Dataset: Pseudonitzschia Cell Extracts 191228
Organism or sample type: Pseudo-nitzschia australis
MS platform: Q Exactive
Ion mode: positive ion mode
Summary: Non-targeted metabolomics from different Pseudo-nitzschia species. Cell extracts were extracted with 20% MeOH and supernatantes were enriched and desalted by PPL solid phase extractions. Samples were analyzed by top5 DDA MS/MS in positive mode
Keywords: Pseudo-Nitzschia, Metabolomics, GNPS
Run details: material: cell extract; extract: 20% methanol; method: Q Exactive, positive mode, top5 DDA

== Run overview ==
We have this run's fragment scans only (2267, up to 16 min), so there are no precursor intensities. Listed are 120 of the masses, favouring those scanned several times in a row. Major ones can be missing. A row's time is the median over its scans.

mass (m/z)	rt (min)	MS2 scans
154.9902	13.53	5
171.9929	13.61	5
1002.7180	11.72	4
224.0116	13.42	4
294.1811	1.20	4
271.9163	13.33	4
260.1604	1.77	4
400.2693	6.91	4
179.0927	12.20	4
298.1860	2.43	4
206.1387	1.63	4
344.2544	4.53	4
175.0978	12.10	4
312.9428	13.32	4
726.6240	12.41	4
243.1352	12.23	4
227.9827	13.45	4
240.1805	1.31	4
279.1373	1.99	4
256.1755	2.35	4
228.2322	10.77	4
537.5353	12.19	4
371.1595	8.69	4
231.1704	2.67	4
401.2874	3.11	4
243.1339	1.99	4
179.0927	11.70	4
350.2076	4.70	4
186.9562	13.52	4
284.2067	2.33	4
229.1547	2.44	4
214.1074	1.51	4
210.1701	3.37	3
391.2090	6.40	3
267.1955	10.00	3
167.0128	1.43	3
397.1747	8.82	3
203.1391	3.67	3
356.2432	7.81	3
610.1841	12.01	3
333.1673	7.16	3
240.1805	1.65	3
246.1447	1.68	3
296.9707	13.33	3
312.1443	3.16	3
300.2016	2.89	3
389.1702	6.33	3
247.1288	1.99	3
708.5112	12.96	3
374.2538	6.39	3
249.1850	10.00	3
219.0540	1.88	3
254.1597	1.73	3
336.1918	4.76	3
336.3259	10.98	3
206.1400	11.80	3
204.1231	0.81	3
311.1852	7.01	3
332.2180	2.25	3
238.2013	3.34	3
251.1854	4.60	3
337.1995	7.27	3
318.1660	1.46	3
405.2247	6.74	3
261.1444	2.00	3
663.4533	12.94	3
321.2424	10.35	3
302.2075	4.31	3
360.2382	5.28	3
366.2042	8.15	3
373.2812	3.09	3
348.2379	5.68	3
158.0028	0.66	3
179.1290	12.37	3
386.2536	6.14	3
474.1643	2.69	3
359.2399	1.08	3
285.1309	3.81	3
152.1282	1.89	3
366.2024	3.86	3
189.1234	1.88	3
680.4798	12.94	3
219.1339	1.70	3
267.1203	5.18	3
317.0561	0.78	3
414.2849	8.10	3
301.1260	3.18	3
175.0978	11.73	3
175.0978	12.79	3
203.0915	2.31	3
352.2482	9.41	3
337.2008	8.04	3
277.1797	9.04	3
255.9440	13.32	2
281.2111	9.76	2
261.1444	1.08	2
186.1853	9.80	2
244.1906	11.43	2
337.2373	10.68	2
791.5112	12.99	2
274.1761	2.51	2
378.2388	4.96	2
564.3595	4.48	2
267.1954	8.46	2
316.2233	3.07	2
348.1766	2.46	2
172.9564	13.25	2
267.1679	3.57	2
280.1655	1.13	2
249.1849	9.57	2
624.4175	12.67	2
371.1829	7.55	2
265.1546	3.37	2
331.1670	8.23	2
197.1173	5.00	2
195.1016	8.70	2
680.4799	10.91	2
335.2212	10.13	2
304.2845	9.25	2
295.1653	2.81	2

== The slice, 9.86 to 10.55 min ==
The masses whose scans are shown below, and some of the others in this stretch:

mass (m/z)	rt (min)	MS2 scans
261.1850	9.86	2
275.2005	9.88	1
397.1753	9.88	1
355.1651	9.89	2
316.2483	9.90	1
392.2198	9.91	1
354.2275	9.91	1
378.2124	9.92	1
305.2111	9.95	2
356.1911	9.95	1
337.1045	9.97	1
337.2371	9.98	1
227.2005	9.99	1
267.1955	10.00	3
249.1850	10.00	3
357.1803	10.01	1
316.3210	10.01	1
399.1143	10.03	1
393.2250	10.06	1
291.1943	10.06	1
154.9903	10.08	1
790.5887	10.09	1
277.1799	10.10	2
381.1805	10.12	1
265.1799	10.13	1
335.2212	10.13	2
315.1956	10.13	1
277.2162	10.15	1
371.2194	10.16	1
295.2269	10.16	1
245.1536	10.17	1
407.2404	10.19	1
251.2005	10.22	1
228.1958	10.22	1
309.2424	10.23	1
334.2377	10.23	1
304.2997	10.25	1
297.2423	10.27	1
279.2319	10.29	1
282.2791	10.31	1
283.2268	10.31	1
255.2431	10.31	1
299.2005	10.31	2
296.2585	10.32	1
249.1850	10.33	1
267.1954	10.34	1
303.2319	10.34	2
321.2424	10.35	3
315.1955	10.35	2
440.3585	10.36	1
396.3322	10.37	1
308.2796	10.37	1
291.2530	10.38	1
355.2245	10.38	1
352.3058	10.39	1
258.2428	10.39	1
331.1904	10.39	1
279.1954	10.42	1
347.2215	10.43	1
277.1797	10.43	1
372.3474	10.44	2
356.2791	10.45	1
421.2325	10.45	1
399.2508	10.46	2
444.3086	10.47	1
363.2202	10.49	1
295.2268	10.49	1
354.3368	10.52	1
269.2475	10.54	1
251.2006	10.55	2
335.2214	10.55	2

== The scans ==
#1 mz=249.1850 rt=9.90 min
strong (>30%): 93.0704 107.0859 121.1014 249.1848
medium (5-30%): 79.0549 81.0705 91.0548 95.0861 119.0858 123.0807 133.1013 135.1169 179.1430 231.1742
The ion is C16H25O2+. Confidence 1.00.
Peak formulas, by exact mass:
79.0549 C6H7+
81.0705 C6H9+
91.0548 C7H7+
93.0704 C7H9+
95.0861 C7H11+
107.0859 C8H11+
119.0858 C9H11+
121.1014 C9H13+
123.0807 C8H11O+
133.1013 C10H13+
135.1169 C10H15+
179.1430 C12H19O+
231.1742 C16H23O+
249.1848 C16H25O2+ precursor

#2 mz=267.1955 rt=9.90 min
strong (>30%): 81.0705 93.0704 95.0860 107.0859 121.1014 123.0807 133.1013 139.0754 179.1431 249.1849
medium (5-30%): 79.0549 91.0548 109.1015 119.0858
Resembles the [M+H-2H2O]+ spectrum of FA 18:2;O3 (m/z 293.2111); the precursor differs by -C2H2. That gives C16H27O3+. The formula is firmer than the structure.
Peak formulas, by exact mass:
79.0549 C6H7+
81.0705 C6H9+
91.0548 C7H7+
93.0704 C7H9+
95.0860 C7H11+
107.0859 C8H11+
109.1015 C8H13+
119.0858 C9H11+
121.1014 C9H13+
123.0807 C8H11O+
133.1013 C10H13+
249.1849 C16H25O2+

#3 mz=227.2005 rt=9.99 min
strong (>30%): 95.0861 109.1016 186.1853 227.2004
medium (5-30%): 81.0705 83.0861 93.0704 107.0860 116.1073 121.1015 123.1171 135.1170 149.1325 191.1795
Ion C14H27O2+, likely [M+H]+ of C14H26O2; structure open. Confidence 0.96.
Peak formulas, by exact mass:
81.0705 C6H9+
83.0861 C6H11+
93.0704 C7H9+
95.0861 C7H11+
107.0860 C8H11+
109.1016 C8H13+
121.1015 C9H13+
123.1171 C9H15+
149.1325 C11H17+
191.1795 C14H23+
227.2004 C14H27O2+ precursor

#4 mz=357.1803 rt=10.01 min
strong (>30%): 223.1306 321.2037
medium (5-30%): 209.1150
Tentative composition C17H31ClNaO4+. Confidence 0.86.
Peak formulas, by exact mass:
209.1150 C10H18NaO3+
223.1306 C11H20NaO3+
321.2037 C17H30NaO4+
Chance of each structure for C17H31ClO4 [M+Na]+:
ethyl (2R,3R)-2-acetyloxy-3-chlorotridecanoate, CCCCCCCCCCC(Cl)C(OC(C)=O)C(=O)OCC, p=0.15
ethyl 13-acetyloxy-2-chlorotridecanoate, CCOC(=O)C(Cl)CCCCCCCCCCCOC(C)=O, p=0.09
dimethyl 5-chloropentadecanedioate, COC(=O)CCCCCCCCCC(Cl)CCCC(=O)OC, p=0.07
CCC(Cl)C1OC(C)(CC(CC)C(O)CC(=O)O)CC1CC (in silico), p=0.03
not listed, p=0.66

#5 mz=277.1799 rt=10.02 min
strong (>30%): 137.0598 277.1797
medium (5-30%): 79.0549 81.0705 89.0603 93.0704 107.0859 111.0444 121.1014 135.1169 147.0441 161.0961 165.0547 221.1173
The ion is C17H25O3+. Confidence 0.99.
Peak formulas, by exact mass:
79.0549 C6H7+
81.0705 C6H9+
93.0704 C7H9+
107.0859 C8H11+
111.0444 C6H7O2+
121.1014 C9H13+
135.1169 C10H15+
137.0598 C8H9O2+
147.0441 C9H7O2+
161.0961 C11H13O+
165.0547 C9H9O3+
221.1173 C13H17O3+
277.1797 C17H25O3+ precursor

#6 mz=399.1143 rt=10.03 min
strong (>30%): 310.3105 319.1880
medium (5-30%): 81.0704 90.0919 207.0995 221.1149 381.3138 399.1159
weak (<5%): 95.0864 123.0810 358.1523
Fragments with one fitting formula: 90.0919 C4H12NO+, 81.0704 C6H9+.

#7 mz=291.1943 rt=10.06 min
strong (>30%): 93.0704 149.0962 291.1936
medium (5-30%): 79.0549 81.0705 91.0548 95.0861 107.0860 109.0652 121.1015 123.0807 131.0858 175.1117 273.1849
Mass differences fit H2O to 273.1849. Fragments with one fitting formula: 149.0962 C10H13O+, 131.0858 C10H11+, 123.0807 C8H11O+, 121.1015 C9H13+, 109.0652 C7H9O+, 107.0860 C8H11+, 95.0861 C7H11+, 93.0704 C7H9+, 91.0548 C7H7+, 81.0705 C6H9+.

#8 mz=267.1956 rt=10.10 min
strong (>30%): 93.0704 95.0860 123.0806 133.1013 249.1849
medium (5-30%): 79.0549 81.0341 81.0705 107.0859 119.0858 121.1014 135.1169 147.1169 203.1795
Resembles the [M+H-2H2O]+ spectrum of FA 18:2;O3 (m/z 293.2111); the precursor differs by -C2H2. That gives C16H27O3+. The link is tentative.
Peak formulas, by exact mass:
79.0549 C6H7+
81.0341 C5H5O+
81.0705 C6H9+
93.0704 C7H9+
95.0860 C7H11+
107.0859 C8H11+
119.0858 C9H11+
121.1014 C9H13+
123.0806 C8H11O+
133.1013 C10H13+
135.1169 C10H15+
147.1169 C11H15+
203.1795 C15H23+
249.1849 C16H25O2+

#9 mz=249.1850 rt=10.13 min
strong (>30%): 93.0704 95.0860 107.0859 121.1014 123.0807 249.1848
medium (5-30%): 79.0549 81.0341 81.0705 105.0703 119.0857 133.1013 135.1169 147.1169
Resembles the [M+H-H2O]+ spectrum of FA 18:4;O (m/z 275.2006); the precursor differs by -C2H2. Ion formula C16H25O2+. Treat the relationship as a lead only.
Peak formulas, by exact mass:
79.0549 C6H7+
81.0341 C5H5O+
81.0705 C6H9+
93.0704 C7H9+
95.0860 C7H11+
105.0703 C8H9+
107.0859 C8H11+
119.0857 C9H11+
121.1014 C9H13+
123.0807 C8H11O+
133.1013 C10H13+
135.1169 C10H15+
147.1169 C11H15+
249.1848 C16H25O2+ precursor

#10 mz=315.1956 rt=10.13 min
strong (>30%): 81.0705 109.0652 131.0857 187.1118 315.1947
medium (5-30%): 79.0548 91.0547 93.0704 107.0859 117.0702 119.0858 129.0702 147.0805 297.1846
The ion is C20H27O3+. Confidence 1.00.
Peak formulas, by exact mass:
79.0548 C6H7+
81.0705 C6H9+
91.0547 C7H7+
93.0704 C7H9+
107.0859 C8H11+
109.0652 C7H9O+
117.0702 C9H9+
119.0858 C9H11+
129.0702 C10H9+
131.0857 C10H11+
147.0805 C10H11O+
187.1118 C13H15O+
297.1846 C20H25O2+
315.1947 C20H27O3+ precursor

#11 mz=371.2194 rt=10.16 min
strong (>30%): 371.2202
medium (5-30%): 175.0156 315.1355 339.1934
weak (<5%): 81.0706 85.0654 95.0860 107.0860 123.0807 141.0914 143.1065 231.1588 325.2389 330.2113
Tentative composition C21H32NaO4+. Confidence 0.80.
Peak formulas, by exact mass:
81.0706 C6H9+
85.0654 C5H9O+
95.0860 C7H11+
107.0860 C8H11+
123.0807 C8H11O+
141.0914 C8H13O2+
143.1065 C8H15O2+
231.1588 C12H23O4+
339.1934 C20H28NaO3+
371.2202 C21H32NaO4+ precursor

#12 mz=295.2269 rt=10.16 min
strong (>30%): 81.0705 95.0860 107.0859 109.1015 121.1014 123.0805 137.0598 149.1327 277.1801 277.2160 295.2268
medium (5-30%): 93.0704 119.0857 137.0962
The ion is C18H31O3+. Confidence 1.00.
Peak formulas, by exact mass:
81.0705 C6H9+
93.0704 C7H9+
95.0860 C7H11+
107.0859 C8H11+
109.1015 C8H13+
119.0857 C9H11+
121.1014 C9H13+
123.0805 C8H11O+
137.0598 C8H9O2+
137.0962 C9H13O+
149.1327 C11H17+
277.2160 C18H29O2+
295.2268 C18H31O3+ precursor

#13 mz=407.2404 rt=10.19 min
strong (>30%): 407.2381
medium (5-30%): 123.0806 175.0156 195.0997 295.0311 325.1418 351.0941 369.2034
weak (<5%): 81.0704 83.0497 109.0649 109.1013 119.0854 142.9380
Fragments with one fitting formula: 123.0806 C8H11O+, 119.0854 C9H11+, 109.1013 C8H13+, 109.0649 C7H9O+, 83.0497 C5H7O+, 81.0704 C6H9+.

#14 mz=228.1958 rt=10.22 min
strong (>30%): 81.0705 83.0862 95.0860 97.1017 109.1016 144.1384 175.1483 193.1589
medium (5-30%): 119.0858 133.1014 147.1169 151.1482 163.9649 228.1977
The ion is C13H26NO2+. Confidence 1.00. Likely class: Fatty Acyls.
Peak formulas, by exact mass:
81.0705 C6H9+
83.0862 C6H11+
95.0860 C7H11+
97.1017 C7H13+
109.1016 C8H13+
119.0858 C9H11+
133.1014 C10H13+
144.1384 C8H18NO+
147.1169 C11H15+
151.1482 C11H19+
175.1483 C13H19+
193.1589 C13H21O+
228.1977 C13H26NO2+ precursor

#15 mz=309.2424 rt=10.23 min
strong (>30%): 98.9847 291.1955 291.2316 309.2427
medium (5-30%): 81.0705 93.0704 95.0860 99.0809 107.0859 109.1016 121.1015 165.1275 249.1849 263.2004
The ion is C19H33O3+. Confidence 1.00.
Peak formulas, by exact mass:
81.0705 C6H9+
93.0704 C7H9+
95.0860 C7H11+
99.0809 C6H11O+
107.0859 C8H11+
109.1016 C8H13+
121.1015 C9H13+
165.1275 C11H17O+
249.1849 C16H25O2+
263.2004 C17H27O2+
291.2316 C19H31O2+
309.2427 C19H33O3+ precursor

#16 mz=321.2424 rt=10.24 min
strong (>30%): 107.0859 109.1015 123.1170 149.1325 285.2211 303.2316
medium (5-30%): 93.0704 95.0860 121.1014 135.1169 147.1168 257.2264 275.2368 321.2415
The ion is C20H33O3+. Confidence 1.00.
Peak formulas, by exact mass:
93.0704 C7H9+
95.0860 C7H11+
107.0859 C8H11+
109.1015 C8H13+
121.1014 C9H13+
123.1170 C9H15+
135.1169 C10H15+
147.1168 C11H15+
149.1325 C11H17+
257.2264 C19H29+
275.2368 C19H31O+
285.2211 C20H29O+
303.2316 C20H31O2+
321.2415 C20H33O3+ precursor

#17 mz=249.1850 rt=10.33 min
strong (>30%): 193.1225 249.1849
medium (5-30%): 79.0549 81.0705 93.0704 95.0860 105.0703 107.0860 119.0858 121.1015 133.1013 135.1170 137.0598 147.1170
Ion C16H25O2+, likely [M+H]+ of C16H24O2; structure open. Confidence 0.88.
Peak formulas, by exact mass:
79.0549 C6H7+
81.0705 C6H9+
93.0704 C7H9+
95.0860 C7H11+
105.0703 C8H9+
107.0860 C8H11+
119.0858 C9H11+
121.1015 C9H13+
133.1013 C10H13+
135.1170 C10H15+
137.0598 C8H9O2+
147.1170 C11H15+
193.1225 C12H17O2+
249.1849 C16H25O2+ precursor

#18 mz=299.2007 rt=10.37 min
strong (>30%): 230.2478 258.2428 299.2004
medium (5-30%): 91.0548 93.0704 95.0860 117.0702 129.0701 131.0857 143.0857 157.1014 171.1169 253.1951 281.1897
The ion is C20H27O2+. Confidence 1.00.
Peak formulas, by exact mass:
91.0548 C7H7+
93.0704 C7H9+
95.0860 C7H11+
117.0702 C9H9+
129.0701 C10H9+
131.0857 C10H11+
143.0857 C11H11+
157.1014 C12H13+
171.1169 C13H15+
253.1951 C19H25+
281.1897 C20H25O+
299.2004 C20H27O2+ precursor

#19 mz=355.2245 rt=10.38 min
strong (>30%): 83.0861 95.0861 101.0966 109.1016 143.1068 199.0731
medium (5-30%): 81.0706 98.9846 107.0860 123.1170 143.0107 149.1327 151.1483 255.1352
Ion C16H36O6P+, likely [M+H]+ of C16H35O6P; structure open. Confidence 0.77.
Peak formulas, by exact mass:
81.0706 C6H9+
83.0861 C6H11+
95.0861 C7H11+
98.9846 H4O4P+
101.0966 C6H13O+
107.0860 C8H11+
109.1016 C8H13+
123.1170 C9H15+
143.0107 C2H8O5P+
143.1068 C8H15O2+
149.1327 C11H17+
151.1483 C11H19+
199.0731 C6H16O5P+
255.1352 C10H24O5P+
Chance of each structure for C16H35O6P [M+H]+:
CCCCOCCOP(=O)(OCCCC)OCCOCCCC (in silico), p=0.21
not listed, p=0.79

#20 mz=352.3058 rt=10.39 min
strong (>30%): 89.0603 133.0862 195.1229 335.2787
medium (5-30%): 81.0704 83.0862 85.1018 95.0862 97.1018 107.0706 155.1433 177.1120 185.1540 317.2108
Ion C18H42NO5+, likely [M+NH4]+ of C18H38O5; structure open. Confidence 0.94.
Peak formulas, by exact mass:
81.0704 C6H9+
83.0862 C6H11+
85.1018 C6H13+
95.0862 C7H11+
97.1018 C7H13+
107.0706 C4H11O3+
155.1433 C10H19O+
185.1540 C11H21O2+
195.1229 C8H19O5+
Chance of each structure for C18H38O5 [M+NH4]+:
2-[2-[2-(2-decoxyethoxy)ethoxy]ethoxy]ethanol, CCCCCCCCCCOCCOCCOCCOCCO, p=0.37
2-[2-[2-[2-(8-methylnonoxy)ethoxy]ethoxy]ethoxy]ethanol, CC(C)CCCCCCCOCCOCCOCCOCCO, p=0.05
not listed, p=0.58

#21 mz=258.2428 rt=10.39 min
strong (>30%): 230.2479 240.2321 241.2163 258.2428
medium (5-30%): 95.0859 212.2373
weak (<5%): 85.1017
The ion is C15H32NO2+. Confidence 1.00.
Peak formulas, by exact mass:
85.1017 C6H13+
95.0859 C7H11+
212.2373 C14H30N+
230.2479 C14H32NO+
240.2321 C15H30NO+
241.2163 C15H29O2+
258.2428 C15H32NO2+ precursor

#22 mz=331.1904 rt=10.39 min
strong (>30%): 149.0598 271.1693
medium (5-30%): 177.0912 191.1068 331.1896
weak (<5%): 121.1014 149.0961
The ion is C20H27O4+. Confidence 1.00.
Peak formulas, by exact mass:
121.1014 C9H13+
149.0598 C9H9O2+
149.0961 C10H13O+
177.0912 C11H13O2+
191.1068 C12H15O2+
271.1693 C18H23O2+
331.1896 C20H27O4+ precursor

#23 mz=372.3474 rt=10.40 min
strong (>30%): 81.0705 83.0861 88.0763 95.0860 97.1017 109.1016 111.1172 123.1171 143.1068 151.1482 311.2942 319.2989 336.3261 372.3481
The ion is C22H46NO3+. Confidence 0.99.
Peak formulas, by exact mass:
81.0705 C6H9+
83.0861 C6H11+
95.0860 C7H11+
97.1017 C7H13+
109.1016 C8H13+
111.1172 C8H15+
123.1171 C9H15+
143.1068 C8H15O2+
151.1482 C11H19+
311.2942 C20H39O2+
336.3261 C22H42NO+
372.3481 C22H46NO3+ precursor

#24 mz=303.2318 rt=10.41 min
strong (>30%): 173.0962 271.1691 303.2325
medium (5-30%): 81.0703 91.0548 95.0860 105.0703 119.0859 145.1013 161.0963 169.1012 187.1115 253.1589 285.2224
The ion is C20H31O2+. Confidence 1.00.
Peak formulas, by exact mass:
81.0703 C6H9+
91.0548 C7H7+
95.0860 C7H11+
105.0703 C8H9+
119.0859 C9H11+
145.1013 C11H13+
161.0963 C11H13O+
173.0962 C12H13O+
187.1115 C13H15O+
285.2224 C20H29O+
303.2325 C20H31O2+ precursor

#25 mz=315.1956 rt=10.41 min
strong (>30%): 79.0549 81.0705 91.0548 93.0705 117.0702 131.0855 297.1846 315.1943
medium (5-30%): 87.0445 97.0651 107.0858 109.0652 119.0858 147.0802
The ion is C20H27O3+. Confidence 1.00.
Peak formulas, by exact mass:
79.0549 C6H7+
81.0705 C6H9+
87.0445 C4H7O2+
91.0548 C7H7+
93.0705 C7H9+
97.0651 C6H9O+
107.0858 C8H11+
109.0652 C7H9O+
117.0702 C9H9+
119.0858 C9H11+
131.0855 C10H11+
147.0802 C10H11O+
297.1846 C20H25O2+
315.1943 C20H27O3+ precursor

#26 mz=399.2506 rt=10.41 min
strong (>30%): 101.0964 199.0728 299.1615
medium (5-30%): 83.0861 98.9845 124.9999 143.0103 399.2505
[M+H]+ of Tri(butoxyethyl)phosphate (C18H39O7P); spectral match. CCCCOCCOP(=O)(OCCOCCCC)OCCOCCCC.
Peak formulas, by exact mass:
83.0861 C6H11+
98.9845 H4O4P+
101.0964 C6H13O+ (piece *CCOCCCC)
124.9999 C2H6O4P+
143.0103 C2H8O5P+
199.0728 C6H16O5P+
299.1615 C12H28O6P+ (piece *OP(=O)(OCCOCCCC)OCCOCCCC)
399.2505 C18H40O7P+ precursor

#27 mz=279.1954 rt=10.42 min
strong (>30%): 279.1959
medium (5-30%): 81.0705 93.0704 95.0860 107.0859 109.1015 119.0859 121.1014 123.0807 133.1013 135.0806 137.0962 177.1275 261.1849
The ion is C17H27O3+. Confidence 0.99.
Peak formulas, by exact mass:
81.0705 C6H9+
93.0704 C7H9+
95.0860 C7H11+
107.0859 C8H11+
109.1015 C8H13+
119.0859 C9H11+
121.1014 C9H13+
123.0807 C8H11O+
133.1013 C10H13+
135.0806 C9H11O+
137.0962 C9H13O+
177.1275 C12H17O+
261.1849 C17H25O2+
279.1959 C17H27O3+ precursor

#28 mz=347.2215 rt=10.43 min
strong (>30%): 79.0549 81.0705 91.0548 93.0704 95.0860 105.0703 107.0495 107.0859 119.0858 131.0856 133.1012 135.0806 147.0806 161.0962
Ion C21H31O4+, likely [M+H]+ of C21H30O4; structure open. Confidence 0.89.
Peak formulas, by exact mass:
79.0549 C6H7+
81.0705 C6H9+
91.0548 C7H7+
93.0704 C7H9+
95.0860 C7H11+
105.0703 C8H9+
107.0495 C7H7O+
107.0859 C8H11+
119.0858 C9H11+
131.0856 C10H11+
133.1012 C10H13+
135.0806 C9H11O+
147.0806 C10H11O+
161.0962 C11H13O+

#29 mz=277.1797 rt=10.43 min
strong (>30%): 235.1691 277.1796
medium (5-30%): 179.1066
Ion C17H25O3+, likely [M+H]+ of C17H24O3; structure open. Confidence 0.74.
Peak formulas, by exact mass:
179.1066 C11H15O2+
235.1691 C15H23O2+
277.1796 C17H25O3+ precursor
Chance of each structure for C17H24O3 [M+H]+:
(3,6-ditert-butyl-2-formylphenyl) acetate, CC(=O)Oc1c(C(C)(C)C)ccc(C(C)(C)C)c1C=O, p=0.09
(2,6-ditert-butyl-4-formylphenyl) acetate, CC(=O)Oc1c(C(C)(C)C)cc(C=O)cc1C(C)(C)C, p=0.04
CC(=O)OC=C1C=C(C(C)(C)C)C(=O)C(C(C)(C)C)=C1, p=0.03
not listed, p=0.84

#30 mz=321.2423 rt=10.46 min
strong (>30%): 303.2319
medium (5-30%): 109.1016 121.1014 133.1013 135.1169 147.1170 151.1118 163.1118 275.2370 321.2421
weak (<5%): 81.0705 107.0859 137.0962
Ion C20H33O3+, likely [M+H]+ of C20H32O3; structure open. Confidence 0.90.
Peak formulas, by exact mass:
81.0705 C6H9+
107.0859 C8H11+
109.1016 C8H13+
121.1014 C9H13+
133.1013 C10H13+
135.1169 C10H15+
137.0962 C9H13O+
147.1170 C11H15+
151.1118 C10H15O+
163.1118 C11H15O+
275.2370 C19H31O+
303.2319 C20H31O2+
321.2421 C20H33O3+ precursor
Chance of each structure for C20H32O3 [M+H]+:
12,15-Epoxy-13,14-dimethyloctadeca-12,14,16-trienoic acid, CC=Cc1oc(CCCCCCCCCCC(=O)O)c(C)c1C, p=0.35
6-Oxocativic acid, CC1=CC(=O)C2C(C)(C)CCCC2(C)C1CCC(C)CC(=O)O, p=0.06
not listed, p=0.59

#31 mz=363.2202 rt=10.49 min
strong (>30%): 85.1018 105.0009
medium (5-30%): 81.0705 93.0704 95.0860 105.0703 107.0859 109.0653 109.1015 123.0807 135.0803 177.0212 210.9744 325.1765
Ion C18H35O5S+, likely [M+H]+ of C18H34O5S; structure open. This scan alone may not settle the call. Confidence 0.90.
Peak formulas, by exact mass:
81.0705 C6H9+
85.1018 C6H13+
93.0704 C7H9+
95.0860 C7H11+
105.0009 C3H5O2S+
105.0703 C8H9+
107.0859 C8H11+
109.0653 C7H9O+
109.1015 C8H13+
123.0807 C8H11O+
135.0803 C9H11O+
177.0212 C6H9O4S+
Chance of each structure for C18H34O5S [M+H]+:
CCCCCCCCCCCCOC(=O)CCS(=O)CCC(=O)O (in silico), p=0.11
not listed, p=0.89

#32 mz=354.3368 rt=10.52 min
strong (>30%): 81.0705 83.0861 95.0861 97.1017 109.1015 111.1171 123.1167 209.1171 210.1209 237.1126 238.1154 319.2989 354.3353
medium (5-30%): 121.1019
The ion is C22H44NO2+. Confidence 1.00.
Peak formulas, by exact mass:
81.0705 C6H9+
83.0861 C6H11+
95.0861 C7H11+
97.1017 C7H13+
109.1015 C8H13+
111.1171 C8H15+
121.1019 C9H13+
123.1167 C9H15+
354.3353 C22H44NO2+ precursor

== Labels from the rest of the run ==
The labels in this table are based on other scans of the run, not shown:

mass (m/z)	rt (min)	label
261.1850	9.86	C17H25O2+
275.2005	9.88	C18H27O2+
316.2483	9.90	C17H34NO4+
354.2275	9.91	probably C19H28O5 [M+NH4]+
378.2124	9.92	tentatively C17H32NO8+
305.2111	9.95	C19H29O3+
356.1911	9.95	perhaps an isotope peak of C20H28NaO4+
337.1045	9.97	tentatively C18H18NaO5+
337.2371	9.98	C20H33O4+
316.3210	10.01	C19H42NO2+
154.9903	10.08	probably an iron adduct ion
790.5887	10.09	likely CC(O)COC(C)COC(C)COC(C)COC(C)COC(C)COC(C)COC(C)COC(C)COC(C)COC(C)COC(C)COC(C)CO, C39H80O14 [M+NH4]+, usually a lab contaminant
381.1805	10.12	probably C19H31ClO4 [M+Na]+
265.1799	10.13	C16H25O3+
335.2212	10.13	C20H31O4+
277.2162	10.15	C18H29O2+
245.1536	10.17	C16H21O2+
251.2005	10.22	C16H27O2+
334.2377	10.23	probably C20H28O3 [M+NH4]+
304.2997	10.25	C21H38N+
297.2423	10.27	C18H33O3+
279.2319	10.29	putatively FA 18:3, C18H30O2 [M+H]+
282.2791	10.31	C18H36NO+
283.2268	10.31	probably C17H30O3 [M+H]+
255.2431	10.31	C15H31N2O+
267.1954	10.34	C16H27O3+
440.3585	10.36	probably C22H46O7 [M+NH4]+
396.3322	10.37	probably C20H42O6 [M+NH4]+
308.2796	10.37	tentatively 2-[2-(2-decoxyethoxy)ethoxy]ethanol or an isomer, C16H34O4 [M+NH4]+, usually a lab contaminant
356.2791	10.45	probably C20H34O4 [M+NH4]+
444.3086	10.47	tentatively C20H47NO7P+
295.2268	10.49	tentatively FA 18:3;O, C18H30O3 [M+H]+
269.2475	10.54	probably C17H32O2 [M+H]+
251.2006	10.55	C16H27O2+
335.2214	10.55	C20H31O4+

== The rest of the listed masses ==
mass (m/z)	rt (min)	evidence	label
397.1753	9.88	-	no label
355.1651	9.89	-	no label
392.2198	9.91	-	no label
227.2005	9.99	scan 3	probably C14H26O2 [M+H]+
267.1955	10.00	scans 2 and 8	C16H27O3+
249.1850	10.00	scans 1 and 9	C16H25O2+
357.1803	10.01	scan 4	tentatively C17H31ClNaO4+
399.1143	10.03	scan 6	no label
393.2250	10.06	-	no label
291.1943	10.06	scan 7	no label
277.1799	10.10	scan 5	C17H25O3+
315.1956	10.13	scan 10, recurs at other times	C20H27O3+ (perhaps background, or a peak's tail)
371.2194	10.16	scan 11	tentatively C21H32NaO4+
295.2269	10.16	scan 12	C18H31O3+
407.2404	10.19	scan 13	no label
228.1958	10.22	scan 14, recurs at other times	C13H26NO2+ (perhaps background, or a peak's tail)
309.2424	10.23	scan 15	C19H33O3+
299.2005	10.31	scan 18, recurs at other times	C20H27O2+ (perhaps background, or a peak's tail)
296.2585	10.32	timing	probably [M+NH4]+ of the molecule that gives 279.2319 (putatively FA 18:3)
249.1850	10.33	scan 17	probably C16H24O2 [M+H]+
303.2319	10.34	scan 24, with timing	probably [M+H-H2O]+ of the molecule that gives 321.2424 (C20H32O3)
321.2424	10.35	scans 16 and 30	probably C20H32O3 [M+H]+
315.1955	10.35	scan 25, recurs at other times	C20H27O3+ (perhaps background, or a peak's tail)
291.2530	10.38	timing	probably [M+H]+ of the molecule that gives 308.2796 (tentatively 2-[2-(2-decoxyethoxy)ethoxy]ethanol or an isomer), usually a lab contaminant
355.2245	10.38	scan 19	probably C16H35O6P [M+H]+
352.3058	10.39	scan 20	probably C18H38O5 [M+NH4]+
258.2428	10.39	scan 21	C15H32NO2+
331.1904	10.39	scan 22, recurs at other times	C20H27O4+ (perhaps background, or a peak's tail)
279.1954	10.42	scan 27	C17H27O3+
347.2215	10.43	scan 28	probably C21H30O4 [M+H]+
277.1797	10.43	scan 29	probably C17H24O3 [M+H]+
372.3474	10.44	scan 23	C22H46NO3+
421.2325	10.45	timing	probably [M+Na]+ of the molecule that gives 399.2508 (putatively Tri(butoxyethyl)phosphate), usually a lab contaminant
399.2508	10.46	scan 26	putatively Tri(butoxyethyl)phosphate, C18H39O7P [M+H]+, usually a lab contaminant
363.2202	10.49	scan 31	probably C18H34O5S [M+H]+
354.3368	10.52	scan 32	C22H44NO2+

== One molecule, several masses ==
- At 10.29 min, 2 masses probably come from one molecule, putatively FA 18:3 (C18H30O2): 279.2319 [M+H]+ and 296.2585 [M+NH4]+.
- At 10.35 min, 2 masses probably come from one molecule, C20H32O3: 321.2424 [M+H]+ and 303.2319 [M+H-H2O]+.
- At 10.37 min, 2 masses probably come from one molecule, tentatively 2-[2-(2-decoxyethoxy)ethoxy]ethanol or an isomer (C16H34O4), usually a lab contaminant: 308.2796 [M+NH4]+ and 291.2530 [M+H]+.
- At 10.46 min, 2 masses probably come from one molecule, putatively Tri(butoxyethyl)phosphate (C18H39O7P), usually a lab contaminant: 399.2508 [M+H]+ and 421.2325 [M+Na]+.